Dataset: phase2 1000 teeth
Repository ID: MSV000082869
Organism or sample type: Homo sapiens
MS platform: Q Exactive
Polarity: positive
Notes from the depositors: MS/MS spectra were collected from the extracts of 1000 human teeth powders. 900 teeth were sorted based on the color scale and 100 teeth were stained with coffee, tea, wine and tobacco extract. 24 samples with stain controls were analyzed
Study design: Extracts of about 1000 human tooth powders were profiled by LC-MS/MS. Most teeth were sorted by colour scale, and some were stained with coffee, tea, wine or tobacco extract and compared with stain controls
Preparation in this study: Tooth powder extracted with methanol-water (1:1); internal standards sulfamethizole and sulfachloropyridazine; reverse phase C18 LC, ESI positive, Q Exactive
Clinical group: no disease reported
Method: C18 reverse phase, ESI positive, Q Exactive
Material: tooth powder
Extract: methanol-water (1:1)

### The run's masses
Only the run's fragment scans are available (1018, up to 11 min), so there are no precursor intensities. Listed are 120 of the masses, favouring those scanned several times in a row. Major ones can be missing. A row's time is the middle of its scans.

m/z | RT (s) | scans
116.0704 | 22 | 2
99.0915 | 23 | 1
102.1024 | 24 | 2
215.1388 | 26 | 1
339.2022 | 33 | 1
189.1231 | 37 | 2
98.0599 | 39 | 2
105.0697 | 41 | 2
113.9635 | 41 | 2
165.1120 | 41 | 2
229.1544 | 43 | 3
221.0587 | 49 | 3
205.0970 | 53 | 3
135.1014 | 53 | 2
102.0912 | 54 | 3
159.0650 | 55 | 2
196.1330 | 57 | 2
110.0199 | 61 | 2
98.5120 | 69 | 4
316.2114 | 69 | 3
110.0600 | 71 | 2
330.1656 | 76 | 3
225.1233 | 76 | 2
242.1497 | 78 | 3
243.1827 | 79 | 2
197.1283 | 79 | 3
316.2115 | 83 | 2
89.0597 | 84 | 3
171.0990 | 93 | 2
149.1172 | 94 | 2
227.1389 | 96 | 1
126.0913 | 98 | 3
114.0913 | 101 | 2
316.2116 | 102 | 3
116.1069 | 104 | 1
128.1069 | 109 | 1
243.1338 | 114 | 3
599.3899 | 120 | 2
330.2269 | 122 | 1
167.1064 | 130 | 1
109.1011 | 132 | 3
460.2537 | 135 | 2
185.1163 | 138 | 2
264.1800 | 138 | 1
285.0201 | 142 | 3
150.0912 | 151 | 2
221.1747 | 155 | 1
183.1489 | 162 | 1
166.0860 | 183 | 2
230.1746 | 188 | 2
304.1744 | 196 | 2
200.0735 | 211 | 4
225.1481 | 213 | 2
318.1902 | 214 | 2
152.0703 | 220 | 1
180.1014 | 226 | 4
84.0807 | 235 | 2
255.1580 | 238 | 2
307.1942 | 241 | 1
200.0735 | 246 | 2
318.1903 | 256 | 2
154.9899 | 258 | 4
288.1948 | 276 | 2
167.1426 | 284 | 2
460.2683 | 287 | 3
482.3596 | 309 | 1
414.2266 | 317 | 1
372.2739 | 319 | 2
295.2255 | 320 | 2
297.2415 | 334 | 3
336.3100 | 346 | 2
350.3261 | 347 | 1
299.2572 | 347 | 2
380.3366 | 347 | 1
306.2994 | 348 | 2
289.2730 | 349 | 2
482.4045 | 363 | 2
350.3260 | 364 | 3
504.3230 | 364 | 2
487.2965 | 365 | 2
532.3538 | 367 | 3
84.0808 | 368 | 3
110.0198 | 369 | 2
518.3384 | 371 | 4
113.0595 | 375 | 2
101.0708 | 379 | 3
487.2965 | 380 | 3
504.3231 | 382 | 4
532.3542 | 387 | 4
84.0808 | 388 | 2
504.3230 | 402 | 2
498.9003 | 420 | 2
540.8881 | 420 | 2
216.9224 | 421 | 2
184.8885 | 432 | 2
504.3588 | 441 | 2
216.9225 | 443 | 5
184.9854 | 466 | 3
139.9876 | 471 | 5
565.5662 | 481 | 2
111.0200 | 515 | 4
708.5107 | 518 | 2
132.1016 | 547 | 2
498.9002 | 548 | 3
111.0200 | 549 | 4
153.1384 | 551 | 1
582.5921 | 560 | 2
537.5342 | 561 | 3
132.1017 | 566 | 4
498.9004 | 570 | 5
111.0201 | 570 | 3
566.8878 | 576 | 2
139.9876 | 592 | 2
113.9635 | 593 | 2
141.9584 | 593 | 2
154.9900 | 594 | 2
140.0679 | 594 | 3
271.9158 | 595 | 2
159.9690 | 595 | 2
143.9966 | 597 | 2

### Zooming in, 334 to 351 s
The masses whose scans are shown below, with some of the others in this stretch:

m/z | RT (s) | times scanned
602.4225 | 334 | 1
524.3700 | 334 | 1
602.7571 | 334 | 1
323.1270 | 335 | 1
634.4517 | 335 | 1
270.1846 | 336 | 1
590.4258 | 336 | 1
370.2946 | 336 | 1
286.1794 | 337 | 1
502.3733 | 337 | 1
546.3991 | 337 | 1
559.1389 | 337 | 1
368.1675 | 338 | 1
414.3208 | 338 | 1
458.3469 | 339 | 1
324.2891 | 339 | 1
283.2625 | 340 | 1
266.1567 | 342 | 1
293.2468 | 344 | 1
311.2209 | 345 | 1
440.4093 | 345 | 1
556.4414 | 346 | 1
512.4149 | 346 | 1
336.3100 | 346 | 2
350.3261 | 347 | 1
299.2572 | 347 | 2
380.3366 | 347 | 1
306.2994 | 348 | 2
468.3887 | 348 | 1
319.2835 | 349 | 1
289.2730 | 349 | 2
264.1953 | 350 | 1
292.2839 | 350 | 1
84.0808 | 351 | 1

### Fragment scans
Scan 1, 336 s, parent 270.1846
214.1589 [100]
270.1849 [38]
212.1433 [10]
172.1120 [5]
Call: Ion C18H24NO+, likely [M+H]+ of C18H23NO; structure open. Class: Indoles and derivatives.
Annotated peaks: 172.1120: C12H14N+ loss of C6H10O | 212.1433: C15H18N+ loss of C3H6O | 214.1589: C15H20N+ loss of C3H4O | 270.1849: C18H24NO+ precursor

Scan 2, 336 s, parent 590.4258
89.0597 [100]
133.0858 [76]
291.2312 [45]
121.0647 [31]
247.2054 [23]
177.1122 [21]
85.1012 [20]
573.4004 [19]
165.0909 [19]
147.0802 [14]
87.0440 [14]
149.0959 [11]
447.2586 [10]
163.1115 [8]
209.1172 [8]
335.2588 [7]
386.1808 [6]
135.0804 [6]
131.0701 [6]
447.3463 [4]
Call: Tentatively CCCCCCCCCc1ccc(OCCOCCOCCOCCOCCOCCOCCOCCO)cc1 or a related isomer (C31H56O9, [M+NH4]+). Class: Phenol ethers.
Chance of each structure for C31H56O9 [M+NH4]+: CCCCCCCCCc1ccc(OCCOCCOCCOCCOCCOCCOCCOCCO)cc1, p=0.30 | CCCCCCC(C)(C)c1ccc(OCCOCCOCCOCCOCCOCCOCCOCCO)cc1, p=0.20 | none of these, p=0.50
Annotated peaks: 85.1012: C6H13+ | 87.0440: C4H7O2+ | 121.0647: C8H9O+ | 131.0701: C6H11O3+ | 135.0804: C9H11O+ | 147.0802: C10H11O+ | 149.0959: C10H13O+ | 163.1115: C11H15O+ | 165.0909: C10H13O2+ | 209.1172: C12H17O3+ | 247.2054: C17H27O+ | 291.2312: C19H31O2+ | 447.2586: C22H39O9+ loss of C9H21N | 447.3463: C28H47O4+ | 573.4004: C31H57O9+ loss of NH3

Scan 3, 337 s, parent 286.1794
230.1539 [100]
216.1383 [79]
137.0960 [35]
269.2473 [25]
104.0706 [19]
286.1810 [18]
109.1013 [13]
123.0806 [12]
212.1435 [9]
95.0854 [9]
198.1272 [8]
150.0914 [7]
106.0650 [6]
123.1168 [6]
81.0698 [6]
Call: Ion formula probably C18H24NO2+.
Annotated peaks: 81.0698: C6H9+ | 95.0854: C7H11+ loss of C11H13NO2 | 104.0706: C4H10NO2+ loss of C14H14 | 106.0650: C7H8N+ loss of C11H16O2 | 109.1013: C8H13+ loss of C10H11NO2 | 123.0806: C8H11O+ loss of C10H13NO | 123.1168: C9H15+ loss of C9H9NO2 | 137.0960: C9H13O+ loss of C9H11NO | 150.0914: C9H12NO+ loss of C9H12O | 198.1272: C14H16N+ loss of C4H8O2 | 212.1435: C15H18N+ loss of C3H6O2 | 216.1383: C14H18NO+ loss of C4H6O | 230.1539: C15H20NO+ loss of C3H4O | 286.1810: C18H24NO2+ precursor

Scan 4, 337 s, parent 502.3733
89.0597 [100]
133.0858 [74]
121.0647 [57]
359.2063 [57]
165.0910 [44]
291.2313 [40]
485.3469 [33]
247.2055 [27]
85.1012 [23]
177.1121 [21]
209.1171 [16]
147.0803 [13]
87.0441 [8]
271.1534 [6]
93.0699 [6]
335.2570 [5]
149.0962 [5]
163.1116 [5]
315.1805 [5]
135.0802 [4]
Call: Ion C27H52NO7+, likely [M+NH4]+ of C27H48O7; structure open. Class: Benzene and substituted derivatives.
Chance of each structure for C27H48O7 [M+NH4]+: CCCCCCC(C)(C)c1ccc(OCCOCCOCCOCCOCCOCCO)cc1, p=0.21 | CCCCCCCCCc1ccc(OCCOCCOCCOCCOCCOCCO)cc1, p=0.14 | none of these, p=0.65
Annotated peaks: 85.1012: C6H13+ | 87.0441: C4H7O2+ | 93.0699: C7H9+ | 121.0647: C8H9O+ | 135.0802: C9H11O+ | 147.0803: C10H11O+ | 149.0962: C10H13O+ | 163.1116: C11H15O+ | 165.0910: C10H13O2+ | 209.1171: C12H17O3+ | 247.2055: C17H27O+ | 271.1534: C14H23O5+ | 315.1805: C16H27O6+ loss of C11H25NO | 359.2063: C18H31O7+ loss of C9H21N | 485.3469: C27H49O7+ loss of NH3

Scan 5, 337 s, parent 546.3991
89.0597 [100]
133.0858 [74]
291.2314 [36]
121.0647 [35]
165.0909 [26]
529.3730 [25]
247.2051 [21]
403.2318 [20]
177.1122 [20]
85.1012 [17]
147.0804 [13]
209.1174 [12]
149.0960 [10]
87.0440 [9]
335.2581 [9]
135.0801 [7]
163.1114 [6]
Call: Tentatively CCCCCCCCCc1ccc(OCCOCCOCCOCCOCCOCCOCCO)cc1 or a related isomer (C29H52O8, [M+NH4]+). Class: Benzene and substituted derivatives.
Chance of each structure for C29H52O8 [M+NH4]+: CCCCCCCCCc1ccc(OCCOCCOCCOCCOCCOCCOCCO)cc1, p=0.22 | CCCCCCC(C)(C)c1ccc(OCCOCCOCCOCCOCCOCCOCCO)cc1, p=0.18 | none of these, p=0.60
Annotated peaks: 85.1012: C6H13+ | 87.0440: C4H7O2+ | 121.0647: C8H9O+ | 135.0801: C9H11O+ | 147.0804: C10H11O+ | 149.0960: C10H13O+ | 163.1114: C11H15O+ | 165.0909: C10H13O2+ | 209.1174: C12H17O3+ | 247.2051: C17H27O+ | 291.2314: C19H31O2+ | 403.2318: C20H35O8+ loss of C9H21N | 529.3730: C29H53O8+ loss of NH3

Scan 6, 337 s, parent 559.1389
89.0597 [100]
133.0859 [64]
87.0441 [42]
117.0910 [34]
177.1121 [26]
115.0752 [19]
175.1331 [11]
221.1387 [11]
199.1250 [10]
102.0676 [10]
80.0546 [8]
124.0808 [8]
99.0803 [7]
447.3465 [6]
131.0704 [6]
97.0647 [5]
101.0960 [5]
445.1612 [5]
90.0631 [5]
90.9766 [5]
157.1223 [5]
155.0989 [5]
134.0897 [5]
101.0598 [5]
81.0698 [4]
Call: Fragments with one fitting formula: 133.0859 C6H13O3+, 131.0704 C6H11O3+, 117.0910 C6H13O2+, 115.0752 C6H11O2+, 101.0960 C6H13O+, 99.0803 C6H11O+, 97.0647 C6H9O+, 89.0597 C4H9O2+, 87.0441 C4H7O2+. Commonly read as 133.0859 (polyethylene glycol unit), 89.0597 (polyethylene glycol unit), though other structures fit.

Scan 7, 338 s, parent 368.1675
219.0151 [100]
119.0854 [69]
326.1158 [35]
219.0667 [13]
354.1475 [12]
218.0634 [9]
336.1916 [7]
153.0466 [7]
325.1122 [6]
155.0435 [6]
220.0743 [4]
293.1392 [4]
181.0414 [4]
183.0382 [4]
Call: Ion formula probably C22H26NO2S+. A better scan would help confirm this. Much of the strong signal is not assigned to this ion.

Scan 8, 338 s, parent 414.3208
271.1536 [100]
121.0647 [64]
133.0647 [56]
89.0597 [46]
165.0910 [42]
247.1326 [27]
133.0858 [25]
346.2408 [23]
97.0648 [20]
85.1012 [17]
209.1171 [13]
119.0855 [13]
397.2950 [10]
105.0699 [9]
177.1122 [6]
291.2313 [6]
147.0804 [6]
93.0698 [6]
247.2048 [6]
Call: Ion C23H44NO5+, likely [M+NH4]+ of C23H40O5; structure open.
Annotated peaks: 85.1012: C6H13+ | 93.0698: C7H9+ | 97.0648: C6H9O+ | 105.0699: C8H9+ | 119.0855: C9H11+ | 121.0647: C8H9O+ | 133.0647: C9H9O+ | 147.0804: C10H11O+ | 165.0910: C10H13O2+ | 209.1171: C12H17O3+ | 271.1536: C14H23O5+ loss of C9H21N | 397.2950: C23H41O5+ loss of NH3

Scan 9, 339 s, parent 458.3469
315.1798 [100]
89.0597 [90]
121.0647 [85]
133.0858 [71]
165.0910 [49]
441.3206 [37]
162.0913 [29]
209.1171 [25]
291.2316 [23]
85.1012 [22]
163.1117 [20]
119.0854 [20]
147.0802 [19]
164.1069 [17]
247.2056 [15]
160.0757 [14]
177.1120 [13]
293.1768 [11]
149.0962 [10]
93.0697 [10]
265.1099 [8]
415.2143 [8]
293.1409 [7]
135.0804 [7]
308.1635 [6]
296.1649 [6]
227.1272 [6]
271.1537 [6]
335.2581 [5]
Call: Ion formula C25H48NO6+; adduct and structure open. Class: Benzene and substituted derivatives.
Annotated peaks: 85.1012: C6H13+ | 93.0697: C7H9+ | 119.0854: C9H11+ | 121.0647: C8H9O+ | 135.0804: C9H11O+ | 147.0802: C10H11O+ | 149.0962: C10H13O+ | 160.0757: C10H10NO+ | 162.0913: C10H12NO+ | 163.1117: C11H15O+ | 164.1069: C10H14NO+ | 165.0910: C10H13O2+ | 209.1171: C12H17O3+ | 227.1272: C12H19O4+ | 247.2056: C17H27O+ | 271.1537: C14H23O5+ loss of C11H25NO | 315.1798: C16H27O6+ loss of C9H21N | 441.3206: C25H45O6+ loss of NH3

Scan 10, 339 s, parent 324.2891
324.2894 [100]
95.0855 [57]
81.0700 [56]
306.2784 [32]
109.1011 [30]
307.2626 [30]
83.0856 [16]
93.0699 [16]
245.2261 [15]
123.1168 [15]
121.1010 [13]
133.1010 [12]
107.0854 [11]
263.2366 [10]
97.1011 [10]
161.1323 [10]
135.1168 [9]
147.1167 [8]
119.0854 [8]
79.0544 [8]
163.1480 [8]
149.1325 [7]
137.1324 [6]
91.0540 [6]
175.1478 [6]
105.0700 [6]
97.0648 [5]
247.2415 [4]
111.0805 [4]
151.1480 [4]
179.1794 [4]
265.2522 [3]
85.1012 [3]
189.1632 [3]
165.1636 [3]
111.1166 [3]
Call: Ion C20H38NO2+, likely [M+H]+ of C20H37NO2; structure open.
Annotated peaks: 79.0544: C6H7+ | 81.0700: C6H9+ | 83.0856: C6H11+ | 85.1012: C6H13+ | 91.0540: C7H7+ | 93.0699: C7H9+ | 95.0855: C7H11+ | 97.0648: C6H9O+ | 97.1011: C7H13+ | 105.0700: C8H9+ | 107.0854: C8H11+ | 109.1011: C8H13+ | 111.0805: C7H11O+ | 111.1166: C8H15+ | 119.0854: C9H11+ | 121.1010: C9H13+ | 123.1168: C9H15+ | 133.1010: C10H13+ | 135.1168: C10H15+ loss of C10H23NO2 | 137.1324: C10H17+ loss of C10H21NO2 | 147.1167: C11H15+ | 149.1325: C11H17+ loss of C9H21NO2 | 151.1480: C11H19+ loss of C9H19NO2 | 161.1323: C12H17+ | 163.1480: C12H19+ loss of C8H19NO2 | 165.1636: C12H21+ loss of C8H17NO2 | 175.1478: C13H19+ | 179.1794: C13H23+ loss of C7H15NO2 | 245.2261: C18H29+ | 247.2415: C18H31+ loss of C2H7NO2 | 263.2366: C18H31O+ loss of C2H7NO | 265.2522: C18H33O+ loss of C2H5NO | 306.2784: C20H36NO+ loss of H2O | 307.2626: C20H35O2+ loss of NH3 | 324.2894: C20H38NO2+ precursor

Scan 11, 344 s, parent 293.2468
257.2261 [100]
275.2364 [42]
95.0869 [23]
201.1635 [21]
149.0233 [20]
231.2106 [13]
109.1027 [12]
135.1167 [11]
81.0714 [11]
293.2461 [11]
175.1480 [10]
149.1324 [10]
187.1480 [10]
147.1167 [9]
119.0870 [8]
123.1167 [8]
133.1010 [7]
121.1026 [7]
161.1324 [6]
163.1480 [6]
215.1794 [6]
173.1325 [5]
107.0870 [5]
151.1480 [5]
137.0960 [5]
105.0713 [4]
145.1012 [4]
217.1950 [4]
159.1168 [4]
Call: Ion C19H33O2+, likely [M+H]+ of C19H32O2; structure open.
Annotated peaks: 123.1167: C9H15+ loss of C10H18O2 | 133.1010: C10H13+ loss of C9H20O2 | 135.1167: C10H15+ loss of C9H18O2 | 137.0960: C9H13O+ loss of C10H20O | 145.1012: C11H13+ | 147.1167: C11H15+ loss of C8H18O2 | 149.1324: C11H17+ loss of C8H16O2 | 151.1480: C11H19+ loss of C8H14O2 | 159.1168: C12H15+ | 161.1324: C12H17+ loss of C7H16O2 | 163.1480: C12H19+ loss of C7H14O2 | 175.1480: C13H19+ loss of C6H14O2 | 215.1794: C16H23+ | 217.1950: C16H25+ loss of C3H8O2 | 231.2106: C17H27+ loss of C2H6O2 | 257.2261: C19H29+ loss of 2 H2O | 275.2364: C19H31O+ loss of H2O | 293.2461: C19H33O2+ precursor

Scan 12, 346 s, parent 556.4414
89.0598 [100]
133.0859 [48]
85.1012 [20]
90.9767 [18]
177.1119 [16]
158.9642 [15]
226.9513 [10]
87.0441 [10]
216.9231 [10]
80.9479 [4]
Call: [M+NH4]+ of C28H58O9; probably Octaethylene glycol monododecyl ether, CCCCCCCCCCCCOCCOCCOCCOCCOCCOCCOCCOCCO or a near isomer. Class: Organooxygen compounds. A better scan would help confirm this.
Annotated peaks: 85.1012: C6H13+ | 87.0441: C4H7O2+ | 89.0598: C4H9O2+ | 133.0859: C6H13O3+ | 177.1119: C8H17O4+

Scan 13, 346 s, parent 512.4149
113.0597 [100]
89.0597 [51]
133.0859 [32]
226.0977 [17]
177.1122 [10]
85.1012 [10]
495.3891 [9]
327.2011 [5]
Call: Tentatively Dodecylheptaglycol, CCCCCCCCCCCCOCCOCCOCCOCCOCCOCCOCCO or a related isomer (C26H54O8, [M+NH4]+). Class: Organooxygen compounds.
Chance of each structure for C26H54O8 [M+NH4]+: Dodecylheptaglycol, CCCCCCCCCCCCOCCOCCOCCOCCOCCOCCOCCO, p=0.39 | none of these, p=0.61
Annotated peaks: 85.1012: C6H13+ | 89.0597: C4H9O2+ | 113.0597: C6H9O2+ | 133.0859: C6H13O3+ | 177.1122: C8H17O4+ | 327.2011: C14H31O8+ loss of C12H27N | 495.3891: C26H55O8+ loss of NH3

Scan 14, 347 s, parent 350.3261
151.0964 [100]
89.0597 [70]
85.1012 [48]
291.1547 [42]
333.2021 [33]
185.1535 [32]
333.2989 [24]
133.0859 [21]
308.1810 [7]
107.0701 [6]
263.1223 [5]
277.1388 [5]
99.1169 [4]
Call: Tentatively 2-[2-(2-tridecoxyethoxy)ethoxy]ethanol, CCCCCCCCCCCCCOCCOCCOCCO or a related isomer (C19H40O4, [M+NH4]+). Class: Organooxygen compounds.
Annotated peaks: 85.1012: C6H13+ | 99.1169: C7H15+ | 107.0701: C4H11O3+ | 151.0964: C6H15O4+ loss of C13H29N | 185.1535: C11H21O2+ | 333.2989: C19H41O4+ loss of NH3

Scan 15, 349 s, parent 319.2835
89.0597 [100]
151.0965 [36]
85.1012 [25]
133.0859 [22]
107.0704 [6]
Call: Triethylene Glycol Monododecyl Ether, C18H38O4, [M+H]+, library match (level 2). SMILES O(CCOCCO)CCOCCCCCCCCCCCC Chain, branch and double-bond positions are not determined.
Annotated peaks: 85.1012: C6H13+ | 107.0704: C4H11O3+ | 151.0965: C6H15O4+ loss of C12H24

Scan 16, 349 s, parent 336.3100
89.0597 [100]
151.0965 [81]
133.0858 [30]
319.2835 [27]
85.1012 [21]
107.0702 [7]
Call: Comes out with scan 15, and the two masses fit one molecule, C18H38O4, as [M+H]+ there and [M+NH4]+ here. [M+NH4]+ of C18H38O4; probably Triethylene Glycol Monododecyl Ether, CCCCCCCCCCCCOCCOCCOCCO or a near isomer. Class: Organooxygen compounds.
Annotated peaks: 85.1012: C6H13+ | 107.0702: C4H11O3+ | 151.0965: C6H15O4+ loss of C12H27N | 319.2835: C18H39O4+ loss of NH3

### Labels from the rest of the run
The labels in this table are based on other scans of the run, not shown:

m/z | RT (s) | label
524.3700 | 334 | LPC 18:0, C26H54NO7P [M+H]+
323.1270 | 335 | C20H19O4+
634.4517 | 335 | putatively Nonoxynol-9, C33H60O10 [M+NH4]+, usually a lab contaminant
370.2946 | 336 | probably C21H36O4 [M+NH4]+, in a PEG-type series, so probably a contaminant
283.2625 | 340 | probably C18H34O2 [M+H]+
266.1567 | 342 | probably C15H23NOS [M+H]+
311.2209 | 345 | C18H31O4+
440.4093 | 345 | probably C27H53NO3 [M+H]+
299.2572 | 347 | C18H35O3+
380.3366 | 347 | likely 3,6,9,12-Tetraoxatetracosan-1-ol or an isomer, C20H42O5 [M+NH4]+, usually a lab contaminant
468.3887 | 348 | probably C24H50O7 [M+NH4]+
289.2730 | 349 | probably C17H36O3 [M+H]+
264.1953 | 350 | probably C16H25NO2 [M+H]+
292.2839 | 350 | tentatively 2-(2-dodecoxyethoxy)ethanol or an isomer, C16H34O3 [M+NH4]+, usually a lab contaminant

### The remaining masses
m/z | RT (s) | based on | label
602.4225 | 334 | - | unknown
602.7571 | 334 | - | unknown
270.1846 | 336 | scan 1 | probably C18H23NO [M+H]+
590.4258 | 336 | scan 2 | tentatively CCCCCCCCCc1ccc(OCCOCCOCCOCCOCCOCCOCCOCCO)cc1 or an isomer, C31H56O9 [M+NH4]+, usually a lab contaminant
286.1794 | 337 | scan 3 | tentatively C18H24NO2+
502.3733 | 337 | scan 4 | probably C27H48O7 [M+NH4]+, in a PEG-type series, so probably a contaminant
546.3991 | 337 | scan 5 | tentatively CCCCCCCCCc1ccc(OCCOCCOCCOCCOCCOCCOCCO)cc1 or an isomer, C29H52O8 [M+NH4]+, usually a lab contaminant
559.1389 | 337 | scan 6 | unknown
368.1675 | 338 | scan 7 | tentatively C22H26NO2S+ (the spectrum may be mixed)
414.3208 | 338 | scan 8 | probably C23H40O5 [M+NH4]+, in a PEG-type series, so probably a contaminant
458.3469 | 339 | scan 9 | C25H48NO6+, in a PEG-type series, so probably a contaminant
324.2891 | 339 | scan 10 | probably C20H37NO2 [M+H]+
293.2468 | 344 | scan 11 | probably C19H32O2 [M+H]+
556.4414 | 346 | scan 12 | likely Octaethylene glycol monododecyl ether or an isomer, C28H58O9 [M+NH4]+, usually a lab contaminant
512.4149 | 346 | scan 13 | tentatively Dodecylheptaglycol or an isomer, C26H54O8 [M+NH4]+, usually a lab contaminant
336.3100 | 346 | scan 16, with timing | probably [M+NH4]+ of the molecule that gives 319.2835 (putatively Triethylene Glycol Monododecyl Ether or an isomer), usually a lab contaminant
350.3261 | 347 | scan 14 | tentatively 2-[2-(2-tridecoxyethoxy)ethoxy]ethanol or an isomer, C19H40O4 [M+NH4]+, usually a lab contaminant
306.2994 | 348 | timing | probably [M+NH4]+ of the molecule that gives 289.2730 (C17H36O3)
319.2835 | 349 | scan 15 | putatively Triethylene Glycol Monododecyl Ether or an isomer, C18H38O4 [M+H]+, usually a lab contaminant
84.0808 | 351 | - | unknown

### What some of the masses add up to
- At 349 s, 2 masses probably come from one molecule, putatively Triethylene Glycol Monododecyl Ether or an isomer (C18H38O4), usually a lab contaminant: 319.2835 [M+H]+ and 336.3100 [M+NH4]+.
- At 349 s, 2 masses probably come from one molecule, C17H36O3: 289.2730 [M+H]+ and 306.2994 [M+NH4]+.